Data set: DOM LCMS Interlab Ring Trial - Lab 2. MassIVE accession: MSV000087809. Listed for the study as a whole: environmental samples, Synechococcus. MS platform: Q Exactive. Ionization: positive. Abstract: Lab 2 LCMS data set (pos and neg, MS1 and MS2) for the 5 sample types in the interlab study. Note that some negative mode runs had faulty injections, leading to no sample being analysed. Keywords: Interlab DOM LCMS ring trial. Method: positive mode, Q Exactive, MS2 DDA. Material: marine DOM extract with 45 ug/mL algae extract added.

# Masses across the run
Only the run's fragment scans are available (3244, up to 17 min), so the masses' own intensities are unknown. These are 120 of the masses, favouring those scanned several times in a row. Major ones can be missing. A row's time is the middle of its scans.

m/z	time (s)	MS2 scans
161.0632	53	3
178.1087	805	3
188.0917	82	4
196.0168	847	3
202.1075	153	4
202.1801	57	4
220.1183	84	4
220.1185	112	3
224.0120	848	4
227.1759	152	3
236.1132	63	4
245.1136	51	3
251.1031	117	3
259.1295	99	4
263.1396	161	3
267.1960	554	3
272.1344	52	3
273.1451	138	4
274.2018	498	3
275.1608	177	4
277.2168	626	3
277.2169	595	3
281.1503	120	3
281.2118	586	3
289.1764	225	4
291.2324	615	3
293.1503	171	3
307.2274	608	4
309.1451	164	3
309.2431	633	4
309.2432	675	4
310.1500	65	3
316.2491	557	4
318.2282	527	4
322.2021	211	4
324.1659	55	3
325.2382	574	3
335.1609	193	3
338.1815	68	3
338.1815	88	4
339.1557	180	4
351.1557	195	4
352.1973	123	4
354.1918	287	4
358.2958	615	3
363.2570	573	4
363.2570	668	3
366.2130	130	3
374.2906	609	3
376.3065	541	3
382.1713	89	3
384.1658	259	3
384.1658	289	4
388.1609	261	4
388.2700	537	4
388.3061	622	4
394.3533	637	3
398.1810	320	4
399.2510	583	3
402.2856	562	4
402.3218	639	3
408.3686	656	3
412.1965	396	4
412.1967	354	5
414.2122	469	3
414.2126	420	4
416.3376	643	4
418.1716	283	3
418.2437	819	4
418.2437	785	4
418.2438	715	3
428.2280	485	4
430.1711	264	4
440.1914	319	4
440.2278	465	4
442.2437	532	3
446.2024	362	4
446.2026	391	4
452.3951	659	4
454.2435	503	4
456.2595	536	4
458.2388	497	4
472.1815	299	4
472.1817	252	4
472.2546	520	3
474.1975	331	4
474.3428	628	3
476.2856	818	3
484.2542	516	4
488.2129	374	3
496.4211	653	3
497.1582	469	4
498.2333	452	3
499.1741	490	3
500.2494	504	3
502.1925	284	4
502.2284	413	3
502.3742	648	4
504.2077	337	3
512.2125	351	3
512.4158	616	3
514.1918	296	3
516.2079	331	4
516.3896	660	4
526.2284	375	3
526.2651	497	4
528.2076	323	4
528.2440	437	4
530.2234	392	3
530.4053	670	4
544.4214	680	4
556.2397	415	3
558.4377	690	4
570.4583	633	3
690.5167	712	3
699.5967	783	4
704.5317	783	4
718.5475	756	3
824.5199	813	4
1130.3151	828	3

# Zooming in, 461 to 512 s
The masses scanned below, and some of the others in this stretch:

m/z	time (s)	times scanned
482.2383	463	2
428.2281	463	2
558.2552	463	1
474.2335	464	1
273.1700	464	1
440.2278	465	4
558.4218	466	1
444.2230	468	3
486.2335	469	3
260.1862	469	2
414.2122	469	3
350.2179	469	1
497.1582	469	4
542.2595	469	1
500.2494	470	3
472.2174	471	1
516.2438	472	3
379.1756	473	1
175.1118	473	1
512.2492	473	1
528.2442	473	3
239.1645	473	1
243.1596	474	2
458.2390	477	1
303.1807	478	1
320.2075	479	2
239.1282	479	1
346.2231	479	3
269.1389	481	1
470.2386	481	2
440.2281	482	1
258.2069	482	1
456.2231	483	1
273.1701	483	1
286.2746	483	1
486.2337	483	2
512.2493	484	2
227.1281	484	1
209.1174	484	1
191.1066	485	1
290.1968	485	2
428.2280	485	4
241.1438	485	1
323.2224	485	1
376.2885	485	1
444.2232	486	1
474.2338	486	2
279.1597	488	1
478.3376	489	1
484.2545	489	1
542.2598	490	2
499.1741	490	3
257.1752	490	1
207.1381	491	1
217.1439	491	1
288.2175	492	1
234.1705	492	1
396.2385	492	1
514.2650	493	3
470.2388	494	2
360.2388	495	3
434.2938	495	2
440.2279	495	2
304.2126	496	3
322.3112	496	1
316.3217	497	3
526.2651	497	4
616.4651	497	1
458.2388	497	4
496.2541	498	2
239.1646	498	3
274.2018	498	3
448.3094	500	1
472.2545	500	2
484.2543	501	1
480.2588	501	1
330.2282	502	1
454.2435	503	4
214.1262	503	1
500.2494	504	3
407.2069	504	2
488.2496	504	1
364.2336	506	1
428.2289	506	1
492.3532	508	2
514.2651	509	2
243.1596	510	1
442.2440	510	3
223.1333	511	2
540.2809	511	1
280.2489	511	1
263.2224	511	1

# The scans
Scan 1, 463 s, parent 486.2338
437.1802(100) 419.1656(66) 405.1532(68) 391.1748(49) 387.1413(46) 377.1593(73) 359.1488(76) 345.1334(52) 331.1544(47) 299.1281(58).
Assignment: C23H36NO10+; most likely C23H32O10 as [M+NH4]+. No structure assigned.

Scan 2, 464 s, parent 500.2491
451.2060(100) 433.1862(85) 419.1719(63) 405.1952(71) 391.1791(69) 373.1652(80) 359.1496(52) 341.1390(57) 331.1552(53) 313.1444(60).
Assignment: Ion formula probably C24H38NO10+. Much of the strong signal is not assigned to this ion.

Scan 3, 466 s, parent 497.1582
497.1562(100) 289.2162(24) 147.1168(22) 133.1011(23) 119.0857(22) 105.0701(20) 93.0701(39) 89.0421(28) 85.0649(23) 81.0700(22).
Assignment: Fragments with one fitting formula: 147.1168 C11H15+, 133.1011 C10H13+, 119.0857 C9H11+, 105.0701 C8H9+, 93.0701 C7H9+, 85.0649 C5H9O+, 81.0700 C6H9+.

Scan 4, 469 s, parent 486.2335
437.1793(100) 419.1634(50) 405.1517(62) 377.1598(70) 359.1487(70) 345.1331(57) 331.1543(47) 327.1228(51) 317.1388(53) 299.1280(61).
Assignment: C23H36NO10+; most likely C23H32O10 as [M+NH4]+. No structure assigned.

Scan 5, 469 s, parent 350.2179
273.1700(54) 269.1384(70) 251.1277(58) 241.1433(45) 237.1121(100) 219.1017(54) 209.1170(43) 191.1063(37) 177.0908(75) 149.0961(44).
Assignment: Ranked ion formulas (unconfirmed): C16H32NO7+ 0.67. If right, neutral C16H28O7, [M+NH4]+. If C16H32NO7+: fragment formulas: 273.1700 C14H25O5+, 269.1384 C14H21O5+, 251.1277 C14H19O4+, 241.1433 C13H21O4+, 237.1121 C13H17O4+, 219.1017 C13H15O3+, 191.1063 C12H15O2+, 177.0908 C11H13O2+, 149.0961 C10H13O+.

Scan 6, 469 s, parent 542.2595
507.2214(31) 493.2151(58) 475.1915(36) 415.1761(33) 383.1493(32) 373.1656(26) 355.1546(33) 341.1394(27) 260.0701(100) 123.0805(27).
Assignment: Losses from the precursor: H2O + NH3 to 507.2214.

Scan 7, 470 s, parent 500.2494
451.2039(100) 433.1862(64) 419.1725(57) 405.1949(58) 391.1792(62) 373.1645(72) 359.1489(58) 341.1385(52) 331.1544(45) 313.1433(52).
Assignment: Ion formula probably C24H38NO10+. Much of the strong signal is not assigned to this ion.

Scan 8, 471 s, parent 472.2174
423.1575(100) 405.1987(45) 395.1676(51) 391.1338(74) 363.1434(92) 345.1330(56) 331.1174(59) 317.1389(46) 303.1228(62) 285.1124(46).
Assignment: Ion formula C22H34NO10+; adduct and structure open.

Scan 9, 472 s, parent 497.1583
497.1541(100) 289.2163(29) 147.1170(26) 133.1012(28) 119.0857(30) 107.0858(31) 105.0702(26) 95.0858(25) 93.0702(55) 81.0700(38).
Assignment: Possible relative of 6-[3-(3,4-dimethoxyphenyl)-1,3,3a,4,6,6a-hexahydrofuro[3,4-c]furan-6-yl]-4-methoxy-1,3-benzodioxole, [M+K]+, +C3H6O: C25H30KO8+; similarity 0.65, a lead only. Fragments with one fitting formula: 147.1170 C11H15+, 133.1012 C10H13+, 119.0857 C9H11+, 107.0858 C8H11+, 105.0702 C8H9+, 95.0858 C7H11+, 93.0702 C7H9+, 81.0700 C6H9+.

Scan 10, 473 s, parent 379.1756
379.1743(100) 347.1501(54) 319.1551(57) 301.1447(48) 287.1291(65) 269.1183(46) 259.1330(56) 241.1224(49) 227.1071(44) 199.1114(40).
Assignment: C20H27O7+; most likely C20H26O7 as [M+H]+. No structure assigned. Confidence 0.73.
Peak formulas, by exact mass: 379.1743: precursor; 347.1501: C19H23O6+ loss of CH4O; 319.1551: C18H23O5+ loss of C2H4O2; 301.1447: C18H21O4+ loss of C2H6O3; 287.1291: C17H19O4+ loss of C3H8O3; 269.1183: C17H17O3+; 259.1330: C16H19O3+; 241.1224: C16H17O2+; 227.1071: C15H15O2+; 199.1114: C14H15O+

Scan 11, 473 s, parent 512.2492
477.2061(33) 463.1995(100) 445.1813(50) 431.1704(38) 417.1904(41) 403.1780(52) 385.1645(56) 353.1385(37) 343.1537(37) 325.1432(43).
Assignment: Ion formula C25H38NO10+; adduct and structure open.

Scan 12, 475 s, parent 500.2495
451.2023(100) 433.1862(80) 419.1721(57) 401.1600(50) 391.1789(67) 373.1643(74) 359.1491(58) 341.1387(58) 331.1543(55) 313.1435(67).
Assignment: Ion formula probably C24H38NO10+. Much of the strong signal is not assigned to this ion.

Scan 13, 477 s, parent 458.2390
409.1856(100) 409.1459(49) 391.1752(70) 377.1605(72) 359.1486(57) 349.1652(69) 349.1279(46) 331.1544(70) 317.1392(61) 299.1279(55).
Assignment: Probably not a sample metabolite as such: calcium adduct ion, CaC17H39N4O6Na+. Confidence 0.77.

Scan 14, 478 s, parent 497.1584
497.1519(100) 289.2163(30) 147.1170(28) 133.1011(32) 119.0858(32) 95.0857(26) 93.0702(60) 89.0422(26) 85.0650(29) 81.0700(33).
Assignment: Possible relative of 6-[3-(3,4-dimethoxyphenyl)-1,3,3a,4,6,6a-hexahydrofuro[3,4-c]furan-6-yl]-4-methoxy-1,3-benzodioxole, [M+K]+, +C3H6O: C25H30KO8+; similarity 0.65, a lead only. Fragments with one fitting formula: 147.1170 C11H15+, 133.1011 C10H13+, 119.0858 C9H11+, 95.0857 C7H11+, 93.0702 C7H9+, 85.0650 C5H9O+, 81.0700 C6H9+.

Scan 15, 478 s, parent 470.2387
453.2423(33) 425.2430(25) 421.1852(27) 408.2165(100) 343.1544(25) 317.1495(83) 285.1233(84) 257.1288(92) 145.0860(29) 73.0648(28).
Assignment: Ion formula probably C23H36NO9+. A better scan would help confirm this.

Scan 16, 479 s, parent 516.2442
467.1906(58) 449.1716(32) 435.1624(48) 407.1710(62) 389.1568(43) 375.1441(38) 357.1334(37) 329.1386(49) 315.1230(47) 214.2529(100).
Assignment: Not annotated.

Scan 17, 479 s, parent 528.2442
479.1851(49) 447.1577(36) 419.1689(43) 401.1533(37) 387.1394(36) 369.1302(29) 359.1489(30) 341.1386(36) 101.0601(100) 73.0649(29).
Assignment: Fragments with one fitting formula: 101.0601 C5H9O2+, 73.0649 C4H9O+.

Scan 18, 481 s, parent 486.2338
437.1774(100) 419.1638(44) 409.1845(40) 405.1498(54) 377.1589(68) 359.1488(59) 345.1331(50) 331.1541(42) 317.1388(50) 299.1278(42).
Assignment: Ion formula C23H36NO10+; adduct and structure open.

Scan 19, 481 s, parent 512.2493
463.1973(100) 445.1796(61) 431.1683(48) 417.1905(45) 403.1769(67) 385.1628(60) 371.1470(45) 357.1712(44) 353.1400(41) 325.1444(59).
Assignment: Ion formula C25H38NO10+; adduct and structure open.

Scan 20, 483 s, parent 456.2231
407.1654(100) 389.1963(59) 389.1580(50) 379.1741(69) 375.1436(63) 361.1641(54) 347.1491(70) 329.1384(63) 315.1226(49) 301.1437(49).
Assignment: C22H34NO9+; most likely C22H30O9 as [M+NH4]+. No structure assigned. Confidence 0.97.
Peak formulas, by exact mass: 379.1741: C20H27O7+ loss of C2H7NO2; 375.1436: C20H23O7+; 361.1641: C20H25O6+; 347.1491: C19H23O6+; 329.1384: C19H21O5+

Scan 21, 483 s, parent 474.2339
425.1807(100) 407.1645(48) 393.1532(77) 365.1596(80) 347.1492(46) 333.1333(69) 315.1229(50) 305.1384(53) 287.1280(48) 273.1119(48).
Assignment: Ion formula probably C22H36NO10+. Confidence 0.69.
Peak formulas, by exact mass: 425.1807: C21H29O9+; 393.1532: C20H25O8+; 365.1596: C19H25O7+; 347.1492: C19H23O6+

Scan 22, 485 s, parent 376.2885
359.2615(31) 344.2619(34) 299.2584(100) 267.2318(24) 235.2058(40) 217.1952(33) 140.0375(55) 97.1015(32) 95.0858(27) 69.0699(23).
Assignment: Ion formula probably C20H42NO3S+. Confidence 0.57.
Peak formulas, by exact mass: 359.2615: C20H39O3S+ loss of NH3; 344.2619: C19H38NO2S+ loss of CH4O; 299.2584: C18H35O3+ loss of C2H7NS; 267.2318: C17H31O2+; 140.0375: C3H10NO3S+; 97.1015: C7H13+; 95.0858: C7H11+; 69.0699: C5H9+

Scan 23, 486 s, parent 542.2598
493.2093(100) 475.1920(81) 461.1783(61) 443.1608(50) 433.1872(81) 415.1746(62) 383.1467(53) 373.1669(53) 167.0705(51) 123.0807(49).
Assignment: Ion formula probably C26H40NO11+. Confidence 0.81.
Peak formulas, by exact mass: 493.2093: C25H33O10+; 433.1872: C23H29O8+; 415.1746: C23H27O7+; 167.0705: C9H11O3+

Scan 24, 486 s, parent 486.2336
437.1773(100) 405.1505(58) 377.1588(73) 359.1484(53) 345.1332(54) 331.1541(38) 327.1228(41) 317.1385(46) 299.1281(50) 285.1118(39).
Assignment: Ion formula C23H36NO10+; adduct and structure open.

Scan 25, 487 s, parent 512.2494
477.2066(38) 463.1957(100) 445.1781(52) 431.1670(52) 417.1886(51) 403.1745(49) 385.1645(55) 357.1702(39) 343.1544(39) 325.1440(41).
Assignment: Ion formula C25H38NO10+; adduct and structure open.

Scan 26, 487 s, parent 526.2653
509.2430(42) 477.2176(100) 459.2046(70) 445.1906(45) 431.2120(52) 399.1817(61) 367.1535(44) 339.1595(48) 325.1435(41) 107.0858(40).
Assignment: Ion formula C26H40NO10+; adduct and structure open. A better scan would help confirm this.

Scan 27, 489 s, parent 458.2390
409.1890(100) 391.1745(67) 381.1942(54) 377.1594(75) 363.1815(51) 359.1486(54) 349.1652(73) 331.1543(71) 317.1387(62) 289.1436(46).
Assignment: Ion formula C22H36NO9+; adduct and structure open. Confidence 0.91.
Peak formulas, by exact mass: 391.1745: C21H27O7+; 377.1594: C20H25O7+; 363.1815: C20H27O6+; 359.1486: C20H23O6+; 349.1652: C19H25O6+; 331.1543: C19H23O5+

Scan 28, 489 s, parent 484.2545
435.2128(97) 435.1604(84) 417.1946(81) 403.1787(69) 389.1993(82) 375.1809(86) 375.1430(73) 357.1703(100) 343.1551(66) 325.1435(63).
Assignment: Ion formula C24H38NO9+; adduct and structure open. A better scan would help confirm this.

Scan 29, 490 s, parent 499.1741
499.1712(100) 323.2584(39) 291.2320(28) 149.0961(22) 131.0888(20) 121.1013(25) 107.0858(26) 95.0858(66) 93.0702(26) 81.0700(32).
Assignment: Fragments with one fitting formula: 149.0961 C10H13O+, 121.1013 C9H13+, 107.0858 C8H11+, 95.0858 C7H11+, 93.0702 C7H9+, 81.0700 C6H9+.

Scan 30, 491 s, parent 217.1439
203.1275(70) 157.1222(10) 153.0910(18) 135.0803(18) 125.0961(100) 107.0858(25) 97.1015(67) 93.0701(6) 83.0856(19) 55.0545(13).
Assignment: [M+H]+ of C11H20O4, probably Dimethyl azelate, COC(=O)CCCCCCCC(=O)OC. Confidence 0.71. Class: Fatty Acyls.
Possible structures for C11H20O4 [M+H]+ (probability): Dimethyl azelate, COC(=O)CCCCCCCC(=O)OC, p=71%; 10-Methoxy-10-oxodecanoic acid, COC(=O)CCCCCCCCC(=O)O, p=4%; other, p=25%
Peak formulas, by exact mass: 203.1275: C10H19O4+ loss of CH2; 157.1222: C9H17O2+ (*CCCCCCCC(=O)OC); 153.0910: C9H13O2+; 135.0803: C9H11O+; 125.0961: C8H13O+ loss of C3H8O3; 107.0858: C8H11+; 97.1015: C7H13+; 93.0701: C7H9+; 83.0856: C6H11+; 55.0545: C4H7+

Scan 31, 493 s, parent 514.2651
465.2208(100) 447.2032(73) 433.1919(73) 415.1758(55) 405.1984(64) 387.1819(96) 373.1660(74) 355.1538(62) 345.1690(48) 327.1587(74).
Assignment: Ion formula probably C25H40NO10+. This ion alone may not settle the call.

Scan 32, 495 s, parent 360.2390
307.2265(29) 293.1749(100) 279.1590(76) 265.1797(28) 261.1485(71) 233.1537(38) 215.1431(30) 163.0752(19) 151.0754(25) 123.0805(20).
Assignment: C18H34NO6+; most likely C18H30O6 as [M+NH4]+. No structure assigned. Confidence 0.97.
Peak formulas, by exact mass: 293.1749: C17H25O4+; 279.1590: C16H23O4+; 265.1797: C16H25O3+; 261.1485: C16H21O3+; 233.1537: C15H21O2+; 215.1431: C15H19O+; 163.0752: C10H11O2+; 151.0754: C9H11O2+

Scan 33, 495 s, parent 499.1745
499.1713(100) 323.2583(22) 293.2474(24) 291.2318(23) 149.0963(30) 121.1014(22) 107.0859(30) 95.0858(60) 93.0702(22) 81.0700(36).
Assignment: Formula only (level 4): C25H32O8, [M+K]+.
Peak formulas, by exact mass: 499.1713: precursor; 149.0963: C10H13O+; 121.1014: C9H13+; 107.0859: C8H11+; 95.0858: C7H11+; 93.0702: C7H9+; 81.0700: C6H9+

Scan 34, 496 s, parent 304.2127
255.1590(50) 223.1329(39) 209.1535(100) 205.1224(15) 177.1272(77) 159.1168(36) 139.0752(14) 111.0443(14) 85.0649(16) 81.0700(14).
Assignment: Ion formula C15H30NO5+; adduct and structure open. Confidence 1.00.
Peak formulas, by exact mass: 255.1590: C14H23O4+; 223.1329: C13H19O3+; 209.1535: C13H21O2+; 205.1224: C13H17O2+; 177.1272: C12H17O+; 159.1168: C12H15+; 139.0752: C8H11O2+; 111.0443: C6H7O2+; 85.0649: C5H9O+; 81.0700: C6H9+

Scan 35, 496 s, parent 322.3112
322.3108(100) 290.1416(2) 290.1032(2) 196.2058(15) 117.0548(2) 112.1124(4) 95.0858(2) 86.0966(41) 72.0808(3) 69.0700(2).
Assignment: Ion formula probably C21H40NO+. Confidence 0.82.
Peak formulas, by exact mass: 322.3108: precursor; 196.2058: C13H26N+; 112.1124: C7H14N+; 95.0858: C7H11+; 86.0966: C5H12N+; 72.0808: C4H10N+; 69.0700: C5H9+

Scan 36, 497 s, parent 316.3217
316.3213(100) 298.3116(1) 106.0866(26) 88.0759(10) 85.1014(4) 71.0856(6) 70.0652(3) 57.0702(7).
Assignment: Ion formula C19H42NO2+; adduct and structure open. Confidence 1.00.
Peak formulas, by exact mass: 316.3213: precursor; 85.1014: C6H13+; 71.0856: C5H11+; 57.0702: C4H9+

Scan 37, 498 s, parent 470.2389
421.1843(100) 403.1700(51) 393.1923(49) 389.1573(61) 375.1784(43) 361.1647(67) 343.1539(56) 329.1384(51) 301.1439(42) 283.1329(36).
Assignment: C23H36NO9+; most likely C23H32O9 as [M+NH4]+. No structure assigned. Confidence 0.96.
Peak formulas, by exact mass: 421.1843: C22H29O8+; 393.1923: C21H29O7+ loss of C2H7NO2; 361.1647: C20H25O6+; 343.1539: C20H23O5+

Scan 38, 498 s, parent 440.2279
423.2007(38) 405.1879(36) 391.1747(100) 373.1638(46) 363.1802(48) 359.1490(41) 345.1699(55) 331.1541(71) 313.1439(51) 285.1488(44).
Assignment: C22H34NO8+; most likely C22H30O8 as [M+NH4]+. No structure assigned. Confidence 0.97.
Peak formulas, by exact mass: 423.2007: C22H31O8+ loss of NH3; 391.1747: C21H27O7+; 373.1638: C21H25O6+; 363.1802: C20H27O6+ loss of C2H7NO2; 359.1490: C20H23O6+; 345.1699: C20H25O5+; 331.1541: C19H23O5+; 313.1439: C19H21O4+

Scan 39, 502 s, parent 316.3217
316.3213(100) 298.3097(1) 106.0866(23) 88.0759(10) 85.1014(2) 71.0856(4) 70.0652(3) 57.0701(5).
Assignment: Ion formula C19H42NO2+; adduct and structure open. Confidence 1.00.
Peak formulas, by exact mass: 316.3213: precursor; 85.1014: C6H13+; 71.0856: C5H11+; 57.0701: C4H9+

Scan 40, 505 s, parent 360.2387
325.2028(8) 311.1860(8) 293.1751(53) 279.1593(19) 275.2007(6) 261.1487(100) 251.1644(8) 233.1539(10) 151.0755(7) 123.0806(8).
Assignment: C18H34NO6+; most likely C18H30O6 as [M+NH4]+. No structure assigned. Confidence 0.97.
Peak formulas, by exact mass: 311.1860: C17H27O5+; 293.1751: C17H25O4+; 279.1593: C16H23O4+; 261.1487: C16H21O3+; 251.1644: C15H23O3+; 233.1539: C15H21O2+; 151.0755: C9H11O2+

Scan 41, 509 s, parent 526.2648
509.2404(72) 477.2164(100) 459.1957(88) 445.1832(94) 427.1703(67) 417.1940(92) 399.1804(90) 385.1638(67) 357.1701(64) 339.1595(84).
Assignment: Ion formula C26H40NO10+; adduct and structure open. Confidence 1.00.
Peak formulas, by exact mass: 509.2404: C26H37O10+ loss of NH3; 399.1804: C23H27O6+

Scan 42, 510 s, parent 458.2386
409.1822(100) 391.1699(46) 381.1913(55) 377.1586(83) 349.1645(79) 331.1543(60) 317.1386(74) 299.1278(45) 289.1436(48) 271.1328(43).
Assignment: Ion formula C22H36NO9+; adduct and structure open. Confidence 0.91.
Peak formulas, by exact mass: 381.1913: C20H29O7+ loss of C2H7NO2; 377.1586: C20H25O7+; 349.1645: C19H25O6+; 331.1543: C19H23O5+

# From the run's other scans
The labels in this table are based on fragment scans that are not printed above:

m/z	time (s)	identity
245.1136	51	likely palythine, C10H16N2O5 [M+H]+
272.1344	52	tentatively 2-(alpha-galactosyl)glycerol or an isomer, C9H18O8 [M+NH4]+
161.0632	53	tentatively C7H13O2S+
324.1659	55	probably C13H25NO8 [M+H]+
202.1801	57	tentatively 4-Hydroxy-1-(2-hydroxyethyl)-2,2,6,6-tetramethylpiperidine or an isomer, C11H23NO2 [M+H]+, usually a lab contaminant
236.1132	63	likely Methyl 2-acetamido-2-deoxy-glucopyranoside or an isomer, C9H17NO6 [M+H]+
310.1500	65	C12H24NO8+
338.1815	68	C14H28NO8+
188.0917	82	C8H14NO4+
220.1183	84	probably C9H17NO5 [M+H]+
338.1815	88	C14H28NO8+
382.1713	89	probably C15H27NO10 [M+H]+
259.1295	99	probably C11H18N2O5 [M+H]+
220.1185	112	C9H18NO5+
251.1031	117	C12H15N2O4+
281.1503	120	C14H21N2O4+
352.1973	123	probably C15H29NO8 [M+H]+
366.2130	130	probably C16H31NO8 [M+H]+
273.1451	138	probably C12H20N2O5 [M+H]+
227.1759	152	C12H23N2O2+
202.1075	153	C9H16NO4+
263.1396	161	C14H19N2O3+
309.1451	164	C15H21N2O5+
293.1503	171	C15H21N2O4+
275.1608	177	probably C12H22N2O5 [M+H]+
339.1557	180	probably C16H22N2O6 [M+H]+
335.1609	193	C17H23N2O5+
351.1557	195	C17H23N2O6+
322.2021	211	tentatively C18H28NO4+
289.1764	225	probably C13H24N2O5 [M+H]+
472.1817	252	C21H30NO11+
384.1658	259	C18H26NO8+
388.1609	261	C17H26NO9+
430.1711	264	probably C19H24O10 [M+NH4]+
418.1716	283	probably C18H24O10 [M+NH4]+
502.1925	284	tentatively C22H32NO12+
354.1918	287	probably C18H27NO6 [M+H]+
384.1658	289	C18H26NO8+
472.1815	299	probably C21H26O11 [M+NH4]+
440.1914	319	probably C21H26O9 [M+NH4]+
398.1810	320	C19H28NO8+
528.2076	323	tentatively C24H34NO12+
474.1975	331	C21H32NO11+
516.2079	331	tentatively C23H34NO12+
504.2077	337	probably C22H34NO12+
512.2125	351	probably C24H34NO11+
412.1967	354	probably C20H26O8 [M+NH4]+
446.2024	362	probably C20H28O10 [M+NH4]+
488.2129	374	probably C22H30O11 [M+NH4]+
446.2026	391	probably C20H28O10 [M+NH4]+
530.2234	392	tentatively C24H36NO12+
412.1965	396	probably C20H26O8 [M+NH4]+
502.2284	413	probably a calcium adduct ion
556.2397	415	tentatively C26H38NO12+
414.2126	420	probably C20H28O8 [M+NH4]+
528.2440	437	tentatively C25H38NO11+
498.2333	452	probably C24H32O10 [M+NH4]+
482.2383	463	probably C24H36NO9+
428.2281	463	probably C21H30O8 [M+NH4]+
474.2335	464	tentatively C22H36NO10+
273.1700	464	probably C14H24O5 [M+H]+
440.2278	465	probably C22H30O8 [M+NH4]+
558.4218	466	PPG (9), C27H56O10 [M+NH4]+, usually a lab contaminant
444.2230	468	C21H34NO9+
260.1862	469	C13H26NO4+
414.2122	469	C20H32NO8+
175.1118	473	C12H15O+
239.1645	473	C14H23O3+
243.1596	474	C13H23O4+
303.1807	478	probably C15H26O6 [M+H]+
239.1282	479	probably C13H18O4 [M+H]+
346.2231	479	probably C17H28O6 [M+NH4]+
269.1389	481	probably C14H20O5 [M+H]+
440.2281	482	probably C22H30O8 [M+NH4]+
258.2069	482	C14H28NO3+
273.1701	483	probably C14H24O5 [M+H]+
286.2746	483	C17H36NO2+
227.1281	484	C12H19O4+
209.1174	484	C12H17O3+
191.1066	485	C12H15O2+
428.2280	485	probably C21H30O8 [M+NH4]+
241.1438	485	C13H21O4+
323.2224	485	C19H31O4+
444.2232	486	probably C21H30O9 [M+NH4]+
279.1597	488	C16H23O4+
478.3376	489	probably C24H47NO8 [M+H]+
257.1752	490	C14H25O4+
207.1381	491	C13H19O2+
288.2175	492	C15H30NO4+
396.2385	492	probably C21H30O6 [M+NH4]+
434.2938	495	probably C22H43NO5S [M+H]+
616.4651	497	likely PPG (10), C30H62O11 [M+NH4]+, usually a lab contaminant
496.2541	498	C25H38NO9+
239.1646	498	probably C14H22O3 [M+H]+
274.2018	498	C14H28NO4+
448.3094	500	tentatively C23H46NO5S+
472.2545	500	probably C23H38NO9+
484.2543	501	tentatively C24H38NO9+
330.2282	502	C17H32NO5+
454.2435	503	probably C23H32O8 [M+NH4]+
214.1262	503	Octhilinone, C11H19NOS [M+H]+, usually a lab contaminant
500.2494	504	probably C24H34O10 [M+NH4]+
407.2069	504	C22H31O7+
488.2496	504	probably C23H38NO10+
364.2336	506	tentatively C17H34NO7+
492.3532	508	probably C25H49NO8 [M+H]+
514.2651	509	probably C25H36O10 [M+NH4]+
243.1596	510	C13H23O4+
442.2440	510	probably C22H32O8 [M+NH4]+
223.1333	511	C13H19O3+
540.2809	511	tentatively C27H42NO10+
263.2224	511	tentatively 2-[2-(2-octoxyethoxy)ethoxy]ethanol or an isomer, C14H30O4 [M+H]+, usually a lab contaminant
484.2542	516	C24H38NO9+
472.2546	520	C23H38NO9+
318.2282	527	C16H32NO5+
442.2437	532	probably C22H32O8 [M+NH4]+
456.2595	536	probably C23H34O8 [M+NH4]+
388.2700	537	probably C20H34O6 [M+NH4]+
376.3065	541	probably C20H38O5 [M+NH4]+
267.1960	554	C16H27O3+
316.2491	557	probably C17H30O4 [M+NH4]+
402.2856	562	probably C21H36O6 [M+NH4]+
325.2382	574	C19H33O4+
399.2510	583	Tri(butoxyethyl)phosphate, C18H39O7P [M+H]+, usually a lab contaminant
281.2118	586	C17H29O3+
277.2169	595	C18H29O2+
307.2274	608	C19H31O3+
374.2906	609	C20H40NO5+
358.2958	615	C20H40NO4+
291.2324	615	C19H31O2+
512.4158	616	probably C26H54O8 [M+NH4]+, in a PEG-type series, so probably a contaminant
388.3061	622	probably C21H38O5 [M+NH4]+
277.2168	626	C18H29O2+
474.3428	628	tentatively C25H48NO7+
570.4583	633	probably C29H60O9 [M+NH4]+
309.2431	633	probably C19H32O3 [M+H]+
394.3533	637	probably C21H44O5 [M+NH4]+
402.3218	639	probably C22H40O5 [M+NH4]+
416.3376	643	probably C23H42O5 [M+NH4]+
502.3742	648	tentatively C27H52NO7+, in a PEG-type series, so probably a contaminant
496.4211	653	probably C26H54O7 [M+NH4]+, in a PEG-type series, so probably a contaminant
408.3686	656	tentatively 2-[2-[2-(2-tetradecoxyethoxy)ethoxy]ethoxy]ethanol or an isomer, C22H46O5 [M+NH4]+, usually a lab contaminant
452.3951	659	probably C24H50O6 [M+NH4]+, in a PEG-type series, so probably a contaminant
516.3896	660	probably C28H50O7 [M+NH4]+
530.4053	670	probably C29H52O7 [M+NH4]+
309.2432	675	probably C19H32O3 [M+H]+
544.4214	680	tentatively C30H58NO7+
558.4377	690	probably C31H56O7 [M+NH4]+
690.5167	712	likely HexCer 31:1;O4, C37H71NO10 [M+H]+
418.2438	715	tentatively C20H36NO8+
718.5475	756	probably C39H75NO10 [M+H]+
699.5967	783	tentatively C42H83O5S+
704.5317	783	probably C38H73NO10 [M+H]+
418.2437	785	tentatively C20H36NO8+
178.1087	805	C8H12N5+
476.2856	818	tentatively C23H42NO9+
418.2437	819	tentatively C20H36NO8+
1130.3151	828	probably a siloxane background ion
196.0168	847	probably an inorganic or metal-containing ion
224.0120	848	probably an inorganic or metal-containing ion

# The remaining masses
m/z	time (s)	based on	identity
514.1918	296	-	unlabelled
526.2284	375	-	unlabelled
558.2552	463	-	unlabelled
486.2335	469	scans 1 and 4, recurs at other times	probably C23H32O10 [M+NH4]+ (perhaps background, or a peak's tail)
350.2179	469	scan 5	unlabelled
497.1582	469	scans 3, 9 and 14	unlabelled
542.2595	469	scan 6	unlabelled
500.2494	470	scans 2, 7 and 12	tentatively C24H38NO10+ (the spectrum may be mixed)
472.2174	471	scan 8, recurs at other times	probably C22H34NO10+ (perhaps background, or a peak's tail)
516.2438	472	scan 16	unlabelled
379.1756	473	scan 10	probably C20H26O7 [M+H]+
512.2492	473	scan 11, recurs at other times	probably C25H38NO10+ (perhaps background, or a peak's tail)
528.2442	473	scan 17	unlabelled
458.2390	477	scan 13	probably a calcium adduct ion
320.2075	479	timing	probably [M+NH4]+ of the molecule that gives 303.1807 (C15H26O6)
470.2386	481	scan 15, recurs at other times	tentatively C23H36NO9+ (perhaps background, or a peak's tail)
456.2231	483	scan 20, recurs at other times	probably C22H30O9 [M+NH4]+ (perhaps background, or a peak's tail)
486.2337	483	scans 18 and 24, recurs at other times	probably C23H36NO10+ (perhaps background, or a peak's tail)
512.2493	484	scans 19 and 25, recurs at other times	probably C25H38NO10+ (perhaps background, or a peak's tail)
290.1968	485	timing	probably [M+NH4]+ of the molecule that gives 273.1701 (C14H24O5)
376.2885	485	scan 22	tentatively C20H42NO3S+
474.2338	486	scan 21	tentatively C22H36NO10+
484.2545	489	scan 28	probably C24H38NO9+
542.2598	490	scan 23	tentatively C26H40NO11+
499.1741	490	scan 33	probably C25H32O8 [M+K]+
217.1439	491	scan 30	likely Dimethyl azelate, C11H20O4 [M+H]+
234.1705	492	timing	probably [M+NH4]+ of the molecule that gives 217.1439 (likely Dimethyl azelate)
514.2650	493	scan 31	tentatively C25H40NO10+
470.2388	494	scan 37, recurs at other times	probably C23H32O9 [M+NH4]+ (perhaps background, or a peak's tail)
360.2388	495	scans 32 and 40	probably C18H30O6 [M+NH4]+
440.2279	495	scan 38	probably C22H30O8 [M+NH4]+
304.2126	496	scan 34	C15H30NO5+
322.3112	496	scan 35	tentatively C21H40NO+
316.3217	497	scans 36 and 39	C19H42NO2+
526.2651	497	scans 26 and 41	probably C26H40NO10+
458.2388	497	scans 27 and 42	C22H36NO9+
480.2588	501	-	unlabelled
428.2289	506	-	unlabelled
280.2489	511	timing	probably [M+NH4]+ of the molecule that gives 263.2224 (tentatively 2-[2-(2-octoxyethoxy)ethoxy]ethanol or an isomer), usually a lab contaminant
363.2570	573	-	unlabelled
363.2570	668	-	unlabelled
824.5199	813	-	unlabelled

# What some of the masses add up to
- At 478 s, 2 masses probably come from one molecule, C15H26O6: 303.1807 [M+H]+ and 320.2075 [M+NH4]+.
- At 483 s, 2 masses probably come from one molecule, C14H24O5: 273.1701 [M+H]+ and 290.1968 [M+NH4]+.
- At 491 s, 2 masses probably come from one molecule, likely Dimethyl azelate (C11H20O4): 217.1439 [M+H]+ and 234.1705 [M+NH4]+.
- At 511 s, 2 masses probably come from one molecule, tentatively 2-[2-(2-octoxyethoxy)ethoxy]ethanol or an isomer (C14H30O4), usually a lab contaminant: 263.2224 [M+H]+ and 280.2489 [M+NH4]+.